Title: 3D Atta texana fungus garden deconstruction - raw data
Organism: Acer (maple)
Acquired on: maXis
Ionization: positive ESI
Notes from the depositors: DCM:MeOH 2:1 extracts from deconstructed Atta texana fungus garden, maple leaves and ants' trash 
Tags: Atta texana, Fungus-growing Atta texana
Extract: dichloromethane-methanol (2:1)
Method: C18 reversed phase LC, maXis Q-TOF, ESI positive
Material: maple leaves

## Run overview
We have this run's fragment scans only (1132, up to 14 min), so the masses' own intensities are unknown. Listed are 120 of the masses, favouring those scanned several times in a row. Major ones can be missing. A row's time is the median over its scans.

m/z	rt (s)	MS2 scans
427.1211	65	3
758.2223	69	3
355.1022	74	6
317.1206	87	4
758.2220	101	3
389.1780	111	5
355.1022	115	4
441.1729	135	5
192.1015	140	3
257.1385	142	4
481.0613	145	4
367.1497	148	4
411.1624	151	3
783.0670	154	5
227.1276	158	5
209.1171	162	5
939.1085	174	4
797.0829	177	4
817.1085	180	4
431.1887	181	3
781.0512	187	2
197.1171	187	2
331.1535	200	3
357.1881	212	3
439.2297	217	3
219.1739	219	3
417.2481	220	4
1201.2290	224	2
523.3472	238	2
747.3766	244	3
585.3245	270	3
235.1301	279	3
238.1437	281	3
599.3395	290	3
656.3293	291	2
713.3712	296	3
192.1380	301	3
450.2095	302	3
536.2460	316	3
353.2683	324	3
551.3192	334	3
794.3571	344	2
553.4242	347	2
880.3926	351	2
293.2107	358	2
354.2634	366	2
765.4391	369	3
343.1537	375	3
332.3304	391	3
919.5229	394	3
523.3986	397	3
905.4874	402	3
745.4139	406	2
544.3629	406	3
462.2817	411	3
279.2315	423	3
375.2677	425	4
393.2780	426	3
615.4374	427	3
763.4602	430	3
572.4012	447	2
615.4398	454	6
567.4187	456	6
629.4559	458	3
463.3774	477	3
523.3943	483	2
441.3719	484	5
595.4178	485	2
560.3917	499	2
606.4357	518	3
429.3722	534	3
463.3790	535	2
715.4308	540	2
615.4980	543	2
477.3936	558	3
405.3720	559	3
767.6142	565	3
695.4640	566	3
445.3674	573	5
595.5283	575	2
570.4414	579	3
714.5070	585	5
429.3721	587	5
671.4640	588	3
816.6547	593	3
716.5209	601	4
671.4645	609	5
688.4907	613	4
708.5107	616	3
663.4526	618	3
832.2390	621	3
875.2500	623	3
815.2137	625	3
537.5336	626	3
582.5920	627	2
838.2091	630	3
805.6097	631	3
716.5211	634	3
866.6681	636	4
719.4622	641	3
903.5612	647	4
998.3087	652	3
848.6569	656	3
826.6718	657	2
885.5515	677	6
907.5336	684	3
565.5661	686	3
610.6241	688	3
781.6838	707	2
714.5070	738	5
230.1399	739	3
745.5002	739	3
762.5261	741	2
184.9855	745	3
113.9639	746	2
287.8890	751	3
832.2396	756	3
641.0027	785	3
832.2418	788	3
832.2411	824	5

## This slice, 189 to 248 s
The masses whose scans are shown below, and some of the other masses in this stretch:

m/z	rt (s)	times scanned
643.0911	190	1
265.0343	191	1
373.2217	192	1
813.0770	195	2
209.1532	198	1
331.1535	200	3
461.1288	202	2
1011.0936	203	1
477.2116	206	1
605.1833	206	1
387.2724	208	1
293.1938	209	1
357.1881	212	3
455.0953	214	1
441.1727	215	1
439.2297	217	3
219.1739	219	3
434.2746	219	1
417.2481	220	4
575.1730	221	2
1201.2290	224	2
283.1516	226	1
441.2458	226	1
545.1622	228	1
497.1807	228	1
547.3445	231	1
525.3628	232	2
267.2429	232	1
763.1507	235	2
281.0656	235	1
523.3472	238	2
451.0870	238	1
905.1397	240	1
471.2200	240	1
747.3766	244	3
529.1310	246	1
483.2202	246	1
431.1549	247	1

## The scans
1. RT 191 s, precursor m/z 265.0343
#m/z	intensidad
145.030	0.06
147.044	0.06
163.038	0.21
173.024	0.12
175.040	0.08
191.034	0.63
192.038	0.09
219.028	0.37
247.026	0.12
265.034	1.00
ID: Ion C12H9O7+, likely [M+H]+ of C12H8O7; structure open. Confidence 0.94.
Annotated peaks:
- 147.044 C9H7O2+
- 163.038 C9H7O3+
- 175.040 C10H7O3+ loss of C2H2O4
- 191.034 C10H7O4+ loss of C2H2O3
- 219.028 C11H7O5+ loss of CH2O2
- 265.034 precursor
Candidates for C12H8O7 [M+H]+, with the chance of each:
- Purpurogallin-4-carboxylic acid, O=C(O)c1cc(O)c(=O)c2c(O)c(O)c(O)cc2c1, p=0.13
- O=C1CC(O)c2c1oc(=O)c1cc(O)c(O)c(O)c21, p=0.03
- something else, p=0.84

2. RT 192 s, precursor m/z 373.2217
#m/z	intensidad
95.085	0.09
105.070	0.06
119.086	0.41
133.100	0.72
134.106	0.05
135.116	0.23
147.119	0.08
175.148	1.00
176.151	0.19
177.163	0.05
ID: Ion C19H33O7+, likely [M+H]+ of C19H32O7; structure open. A better scan would help confirm this. Confidence 0.87.
Annotated peaks:
- 95.085 C7H11+
- 105.070 C8H9+
- 119.086 C9H11+
- 135.116 C10H15+
- 175.148 C13H19+
- 177.163 C13H21+

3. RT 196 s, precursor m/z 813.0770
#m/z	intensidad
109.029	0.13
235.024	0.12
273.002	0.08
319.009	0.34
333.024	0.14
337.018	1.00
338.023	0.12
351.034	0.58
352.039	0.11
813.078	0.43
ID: Tentative composition C35H25O23+. Confidence 0.60.
Annotated peaks:
- 109.029 C6H5O2+
- 235.024 C11H7O6+
- 333.024 C15H9O9+
- 337.018 C14H9O10+
- 351.034 C15H11O10+
- 813.078 precursor

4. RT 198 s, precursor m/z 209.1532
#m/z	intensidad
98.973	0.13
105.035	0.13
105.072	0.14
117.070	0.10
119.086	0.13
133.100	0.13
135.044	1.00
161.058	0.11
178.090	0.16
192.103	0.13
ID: Composition C13H21O2+; not identified further. Much of the strong signal is not assigned to this ion.

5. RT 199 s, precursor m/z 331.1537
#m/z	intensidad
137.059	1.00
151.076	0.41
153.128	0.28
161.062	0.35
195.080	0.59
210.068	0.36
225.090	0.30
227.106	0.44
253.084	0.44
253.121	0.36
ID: Ion C19H23O5+, likely [M+H]+ of C19H22O5; structure open. Confidence 0.95.
Annotated peaks:
- 137.059 C8H9O2+
- 151.076 C9H11O2+
- 153.128 C10H17O+
- 195.080 C14H11O+
- 210.068 C14H10O2+•
- 225.090 C15H13O2+
- 227.106 C15H15O2+

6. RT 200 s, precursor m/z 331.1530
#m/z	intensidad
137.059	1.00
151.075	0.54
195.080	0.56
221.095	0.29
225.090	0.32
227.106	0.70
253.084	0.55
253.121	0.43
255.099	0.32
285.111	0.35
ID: Composition C19H23O5+; not identified further. Confidence 1.00.
Annotated peaks:
- 137.059 C8H9O2+
- 151.075 C9H11O2+
- 195.080 C14H11O+
- 225.090 C15H13O2+
- 227.106 C15H15O2+
- 285.111 C17H17O4+ loss of C2H6O

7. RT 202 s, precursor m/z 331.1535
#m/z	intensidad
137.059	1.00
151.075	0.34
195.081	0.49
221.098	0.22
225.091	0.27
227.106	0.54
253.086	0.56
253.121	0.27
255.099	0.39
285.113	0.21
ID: Composition C19H23O5+; not identified further. Confidence 1.00.
Annotated peaks:
- 137.059 C8H9O2+
- 151.075 C9H11O2+
- 195.081 C14H11O+
- 225.091 C15H13O2+
- 227.106 C15H15O2+
- 253.086 C16H13O3+
- 253.121 C17H17O2+ loss of C2H6O3
- 285.113 C17H17O4+ loss of C2H6O

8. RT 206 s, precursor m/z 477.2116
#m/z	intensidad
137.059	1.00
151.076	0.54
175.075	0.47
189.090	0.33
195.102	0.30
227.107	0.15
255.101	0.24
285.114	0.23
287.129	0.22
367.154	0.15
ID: Ion C25H33O9+, likely [M+H]+ of C25H32O9; structure open. Confidence 0.92.
Annotated peaks:
- 137.059 C8H9O2+
- 151.076 C9H11O2+
- 175.075 C11H11O2+
- 189.090 C12H13O2+
- 195.102 C11H15O3+
- 227.107 C15H15O2+
- 255.101 C16H15O3+
- 287.129 C17H19O4+
- 367.154 C22H23O5+

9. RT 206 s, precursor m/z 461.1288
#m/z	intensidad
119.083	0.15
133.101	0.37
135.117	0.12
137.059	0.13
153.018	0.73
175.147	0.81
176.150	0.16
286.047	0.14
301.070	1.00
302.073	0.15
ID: Small ions: 135.117 C10H15+, 133.101 C10H13+.

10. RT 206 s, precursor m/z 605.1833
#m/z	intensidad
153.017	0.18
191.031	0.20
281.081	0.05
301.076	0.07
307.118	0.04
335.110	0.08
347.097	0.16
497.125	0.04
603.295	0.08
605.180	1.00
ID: Composition C27H34NaO14+; not identified further. Confidence 0.94.
Annotated peaks:
- 191.031 C8H8NaO4+
- 281.081 C17H13O4+
- 301.076 C9H17O11+
- 307.118 C16H19O6+
- 335.110 C15H20NaO7+
- 347.097 C14H19O10+
- 497.125 C20H26NaO13+
- 605.180 precursor

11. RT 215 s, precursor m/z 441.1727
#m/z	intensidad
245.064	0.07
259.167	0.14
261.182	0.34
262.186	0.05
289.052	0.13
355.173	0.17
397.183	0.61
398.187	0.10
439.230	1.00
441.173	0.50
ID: Tentative composition C19H30NaO10+. Confidence 0.69.
Annotated peaks:
- 259.167 C15H24NaO2+
- 261.182 C15H26NaO2+
- 289.052 C9H14NaO9+
- 355.173 C16H28NaO7+ loss of C3H2O3
- 397.183 C18H30NaO8+ loss of CO2
- 441.173 precursor

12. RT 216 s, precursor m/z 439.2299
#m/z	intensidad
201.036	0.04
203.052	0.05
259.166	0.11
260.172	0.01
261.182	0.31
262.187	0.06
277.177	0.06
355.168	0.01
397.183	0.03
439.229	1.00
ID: Ion C21H36NaO8+, likely [M+Na]+ of C21H36O8; structure open. Confidence 0.98.
Annotated peaks:
- 201.036 C6H10NaO6+
- 203.052 C6H12NaO6+
- 259.166 C15H24NaO2+
- 261.182 C15H26NaO2+
- 277.177 C15H26NaO3+
- 397.183 C18H30NaO8+ loss of C3H6
- 439.229 precursor

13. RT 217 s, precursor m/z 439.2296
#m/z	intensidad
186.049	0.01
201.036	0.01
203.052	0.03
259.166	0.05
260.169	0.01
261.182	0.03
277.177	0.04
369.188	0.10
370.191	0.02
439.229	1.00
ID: Ion C21H36NaO8+, likely [M+Na]+ of C21H36O8; structure open. Confidence 0.95. Class: Prenol lipids.
Annotated peaks:
- 203.052 C6H12NaO6+
- 259.166 C15H24NaO2+
- 261.182 C15H26NaO2+
- 277.177 C15H26NaO3+
- 369.188 C17H30NaO7+ loss of C4H6O
- 439.229 precursor

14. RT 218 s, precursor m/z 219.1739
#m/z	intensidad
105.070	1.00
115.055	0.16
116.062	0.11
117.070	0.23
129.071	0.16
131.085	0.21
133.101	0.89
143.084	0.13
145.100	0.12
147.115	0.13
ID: Composition C15H23O+; not identified further. Confidence 1.00.
Annotated peaks:
- 105.070 C8H9+
- 115.055 C9H7+
- 116.062 C9H8+•
- 117.070 C9H9+
- 131.085 C10H11+ loss of C5H12O
- 133.101 C10H13+ loss of C5H10O
- 145.100 C11H13+ loss of C4H10O

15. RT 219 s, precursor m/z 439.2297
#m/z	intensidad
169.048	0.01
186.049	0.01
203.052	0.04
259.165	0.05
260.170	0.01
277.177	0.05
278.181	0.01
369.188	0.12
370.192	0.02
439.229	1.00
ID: Ion C21H36NaO8+, likely [M+Na]+ of C21H36O8; structure open. Confidence 0.96. Class: Prenol lipids.
Annotated peaks:
- 169.048 C6H10NaO4+
- 203.052 C6H12NaO6+
- 277.177 C15H26NaO3+
- 369.188 C17H30NaO7+ loss of C4H6O
- 439.229 precursor

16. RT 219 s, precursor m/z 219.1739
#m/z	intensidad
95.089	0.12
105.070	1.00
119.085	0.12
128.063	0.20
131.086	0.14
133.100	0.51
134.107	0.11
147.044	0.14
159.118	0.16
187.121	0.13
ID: Composition C15H23O+; not identified further. Confidence 1.00.
Annotated peaks:
- 105.070 C8H9+
- 119.085 C9H11+
- 131.086 C10H11+ loss of C5H12O
- 133.100 C10H13+ loss of C5H10O

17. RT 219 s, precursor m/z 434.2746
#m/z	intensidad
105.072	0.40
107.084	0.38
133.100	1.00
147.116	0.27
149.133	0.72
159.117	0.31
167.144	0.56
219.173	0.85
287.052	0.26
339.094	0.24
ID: Appears at about the same time as scan 12, and the two masses fit one molecule, C21H36O8, as [M+Na]+ there and [M+NH4]+ here. So this ion is probably C21H40NO8+.
Annotated peaks:
- 133.100 C10H13+
- 147.116 C11H15+
- 149.133 C11H17+
- 159.117 C12H15+
- 167.144 C11H19O+
- 219.173 C15H23O+
Candidates for C21H36O8 [M+NH4]+, with the chance of each:
- CC1=CCC(O)C2(C)C(O)CC(C(C)C)C(OC3OC(CO)C(O)C(O)C3O)C12, p=0.14
- C=C1CCC(O)C2C(C)CC(C(C)(C)O)C(OC3OC(CO)C(O)C(O)C3O)C12, p=0.05
- C=C(C)C1CC2C(C)(CCC(O)C2(C)OC2OC(CO)C(O)C(O)C2O)CC1O, p=0.05
- something else, p=0.76

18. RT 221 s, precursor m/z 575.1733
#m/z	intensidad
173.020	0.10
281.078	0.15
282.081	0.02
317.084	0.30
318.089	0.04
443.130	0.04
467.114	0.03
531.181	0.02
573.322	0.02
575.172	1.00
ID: Ion C26H32NaO13+, likely [M+Na]+ of C26H32O13; structure open. Confidence 0.98.
Annotated peaks:
- 173.020 C8H6NaO3+
- 281.078 C15H14NaO4+
- 317.084 C11H18NaO9+
- 443.130 C21H24NaO9+
- 467.114 C19H24NaO12+
- 531.181 C25H32NaO11+ loss of CO2
- 575.172 precursor

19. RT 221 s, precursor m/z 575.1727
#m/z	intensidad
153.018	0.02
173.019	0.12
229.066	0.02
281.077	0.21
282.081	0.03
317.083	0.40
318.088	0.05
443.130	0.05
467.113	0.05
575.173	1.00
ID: Ion C26H32NaO13+, likely [M+Na]+ of C26H32O13; structure open. Confidence 0.97.
Annotated peaks:
- 153.018 C7H5O4+
- 281.077 C15H14NaO4+
- 317.083 C11H18NaO9+
- 443.130 C21H24NaO9+
- 575.173 precursor

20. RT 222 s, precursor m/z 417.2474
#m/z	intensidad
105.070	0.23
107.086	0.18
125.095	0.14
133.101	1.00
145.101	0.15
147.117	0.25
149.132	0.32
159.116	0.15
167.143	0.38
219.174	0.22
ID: Comes out with scan 12, and the two masses fit one molecule, C21H36O8, as [M+Na]+ there and [M+H]+ here. The ion is then C21H37O8+.
Annotated peaks:
- 105.070 C8H9+
- 107.086 C8H11+
- 125.095 C8H13O+
- 133.101 C10H13+
- 145.101 C11H13+
- 147.117 C11H15+
- 149.132 C11H17+
- 159.116 C12H15+
- 167.143 C11H19O+
- 219.174 C15H23O+

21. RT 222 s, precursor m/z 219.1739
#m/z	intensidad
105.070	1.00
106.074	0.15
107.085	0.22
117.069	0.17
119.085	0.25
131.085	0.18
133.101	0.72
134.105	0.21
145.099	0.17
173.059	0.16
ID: Composition C15H23O+; not identified further. Confidence 1.00.
Annotated peaks:
- 105.070 C8H9+
- 107.085 C8H11+
- 117.069 C9H9+
- 119.085 C9H11+
- 131.085 C10H11+ loss of C5H12O
- 133.101 C10H13+ loss of C5H10O

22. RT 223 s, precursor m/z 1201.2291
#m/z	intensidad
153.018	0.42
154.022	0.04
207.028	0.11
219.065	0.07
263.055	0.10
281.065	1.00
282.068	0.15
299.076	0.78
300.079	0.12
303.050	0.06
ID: Composition C56H49O30+; not identified further. Confidence 0.99. Class: Flavonoids.
Annotated peaks:
- 153.018 C7H5O4+
- 207.028 C10H7O5+
- 219.065 C12H11O4+
- 263.055 C13H11O6+
- 281.065 C13H13O7+
- 299.076 C13H15O8+
- 303.050 C15H11O7+

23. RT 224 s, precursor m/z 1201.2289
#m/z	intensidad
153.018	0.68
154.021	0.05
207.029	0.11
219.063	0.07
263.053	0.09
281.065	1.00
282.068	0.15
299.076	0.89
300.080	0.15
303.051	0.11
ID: Composition C56H49O30+; not identified further. Confidence 0.99. Class: Flavonoids.
Annotated peaks:
- 153.018 C7H5O4+
- 207.029 C10H7O5+
- 281.065 C13H13O7+
- 299.076 C13H15O8+
- 303.051 C15H11O7+

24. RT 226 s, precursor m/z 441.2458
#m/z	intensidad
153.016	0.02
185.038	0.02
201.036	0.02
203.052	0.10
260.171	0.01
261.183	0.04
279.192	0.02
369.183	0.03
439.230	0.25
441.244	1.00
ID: Tentative composition C21H38NaO8+.

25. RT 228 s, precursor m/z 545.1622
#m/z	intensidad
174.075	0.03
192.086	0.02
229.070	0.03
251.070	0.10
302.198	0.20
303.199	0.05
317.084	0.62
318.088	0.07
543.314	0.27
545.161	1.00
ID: Ion C25H30NaO12+, likely [M+Na]+ of C25H30O12; structure open. Confidence 0.97.
Annotated peaks:
- 229.070 C10H13O6+
- 251.070 C16H11O3+
- 317.084 C11H18NaO9+
- 545.161 precursor

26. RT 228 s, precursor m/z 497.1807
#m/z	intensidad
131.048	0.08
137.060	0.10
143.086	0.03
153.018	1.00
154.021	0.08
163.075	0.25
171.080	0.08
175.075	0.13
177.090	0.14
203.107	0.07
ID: Composition C27H29O9+; not identified further. Confidence 0.94.
Annotated peaks:
- 131.048 C9H7O+
- 137.060 C8H9O2+
- 153.018 C7H5O4+
- 163.075 C10H11O2+
- 171.080 C12H11O+
- 175.075 C11H11O2+
- 177.090 C11H13O2+
- 203.107 C13H15O2+

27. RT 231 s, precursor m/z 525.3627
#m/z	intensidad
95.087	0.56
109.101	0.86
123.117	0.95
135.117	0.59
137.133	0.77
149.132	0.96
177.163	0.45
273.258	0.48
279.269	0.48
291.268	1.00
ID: Small ions: 149.132 C11H17+, 137.133 C10H17+, 135.117 C10H15+, 123.117 C9H15+, 109.101 C8H13+.

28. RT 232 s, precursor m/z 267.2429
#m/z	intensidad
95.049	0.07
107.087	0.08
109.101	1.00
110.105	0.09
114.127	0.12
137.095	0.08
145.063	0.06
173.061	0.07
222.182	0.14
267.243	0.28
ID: Ion C16H31N2O+, likely [M+H]+ of C16H30N2O; structure open. Confidence 0.72.
Annotated peaks:
- 95.049 C6H7O+
- 109.101 C8H13+
- 114.127 C7H16N+
- 137.095 C9H13O+
- 267.243 precursor

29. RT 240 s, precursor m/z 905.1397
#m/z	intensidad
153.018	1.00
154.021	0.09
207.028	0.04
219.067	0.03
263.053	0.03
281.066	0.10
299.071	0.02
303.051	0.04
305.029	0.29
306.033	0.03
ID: Tentative composition C42H33O23+. Confidence 0.83.
Annotated peaks:
- 153.018 C7H5O4+
- 281.066 C13H13O7+
- 305.029 C14H9O8+

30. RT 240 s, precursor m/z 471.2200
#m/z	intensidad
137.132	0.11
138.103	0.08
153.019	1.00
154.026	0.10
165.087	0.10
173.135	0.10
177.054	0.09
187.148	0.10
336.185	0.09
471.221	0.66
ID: Small ions: 137.132 C10H17+.

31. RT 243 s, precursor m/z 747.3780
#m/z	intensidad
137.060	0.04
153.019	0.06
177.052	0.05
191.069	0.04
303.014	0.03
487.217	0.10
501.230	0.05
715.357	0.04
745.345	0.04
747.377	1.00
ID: Formula C36H49F3N8O6 ([M+H]+), rings plus double bonds: 15. No structure assigned.
Annotated peaks:
- 153.019 C4H6FO5+
- 715.357 C35H46F3N8O5+ loss of CH4O
- 747.377 precursor

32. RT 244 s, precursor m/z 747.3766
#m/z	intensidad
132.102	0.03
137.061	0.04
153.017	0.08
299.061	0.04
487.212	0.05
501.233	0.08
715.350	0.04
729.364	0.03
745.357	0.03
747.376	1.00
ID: Mass differences fit CH4O to 715.350. Small ions: 132.102 C6H14NO2+.

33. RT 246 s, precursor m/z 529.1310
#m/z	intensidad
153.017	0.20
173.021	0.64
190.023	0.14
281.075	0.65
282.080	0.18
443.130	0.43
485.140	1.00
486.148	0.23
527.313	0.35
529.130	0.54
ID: Ion C24H26NaO12+, likely [M+Na]+ of C24H26O12; structure open. Confidence 0.95.
Annotated peaks:
- 153.017 C7H5O4+
- 173.021 C8H6NaO3+
- 190.023 C8H7NaO4+•
- 443.130 C21H24NaO9+ loss of C3H2O3
- 485.140 C23H26NaO10+ loss of CO2
- 529.130 precursor

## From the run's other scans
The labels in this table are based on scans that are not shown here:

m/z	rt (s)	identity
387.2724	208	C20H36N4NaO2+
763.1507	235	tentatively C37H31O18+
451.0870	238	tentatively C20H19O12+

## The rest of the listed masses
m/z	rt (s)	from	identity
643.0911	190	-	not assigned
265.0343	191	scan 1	probably C12H8O7 [M+H]+
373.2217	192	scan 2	probably C19H32O7 [M+H]+
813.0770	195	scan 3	tentatively C35H25O23+
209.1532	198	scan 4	probably C13H21O2+ (the spectrum may be mixed)
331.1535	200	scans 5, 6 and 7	probably C19H22O5 [M+H]+
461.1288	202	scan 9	not assigned
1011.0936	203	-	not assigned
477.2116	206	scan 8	probably C25H32O9 [M+H]+
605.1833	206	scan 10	C27H34NaO14+
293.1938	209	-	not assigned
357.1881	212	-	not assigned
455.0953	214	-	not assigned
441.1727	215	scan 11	tentatively C19H30NaO10+
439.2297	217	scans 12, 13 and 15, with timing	probably [M+Na]+ of the molecule that gives 417.2481 (C21H36O8)
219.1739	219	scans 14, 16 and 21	C15H23O+
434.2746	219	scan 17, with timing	probably [M+NH4]+ of the molecule that gives 417.2481 (C21H36O8)
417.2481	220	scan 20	probably C21H36O8 [M+H]+
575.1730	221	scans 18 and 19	probably C26H32O13 [M+Na]+
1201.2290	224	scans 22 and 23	C56H49O30+
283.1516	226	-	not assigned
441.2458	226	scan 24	tentatively C21H38NaO8+
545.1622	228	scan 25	probably C25H30O12 [M+Na]+
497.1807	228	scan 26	C27H29O9+
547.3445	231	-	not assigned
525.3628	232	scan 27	not assigned
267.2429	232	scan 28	probably C16H30N2O [M+H]+
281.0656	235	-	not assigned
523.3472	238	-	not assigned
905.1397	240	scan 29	tentatively C42H33O23+
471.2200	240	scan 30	not assigned
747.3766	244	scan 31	probably C36H49F3N8O6 [M+H]+
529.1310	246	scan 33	probably C24H26O12 [M+Na]+
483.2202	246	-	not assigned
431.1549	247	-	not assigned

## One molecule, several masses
- At 220 s, 3 masses probably come from one molecule, C21H36O8: 417.2481 [M+H]+, 439.2297 [M+Na]+ and 434.2746 [M+NH4]+.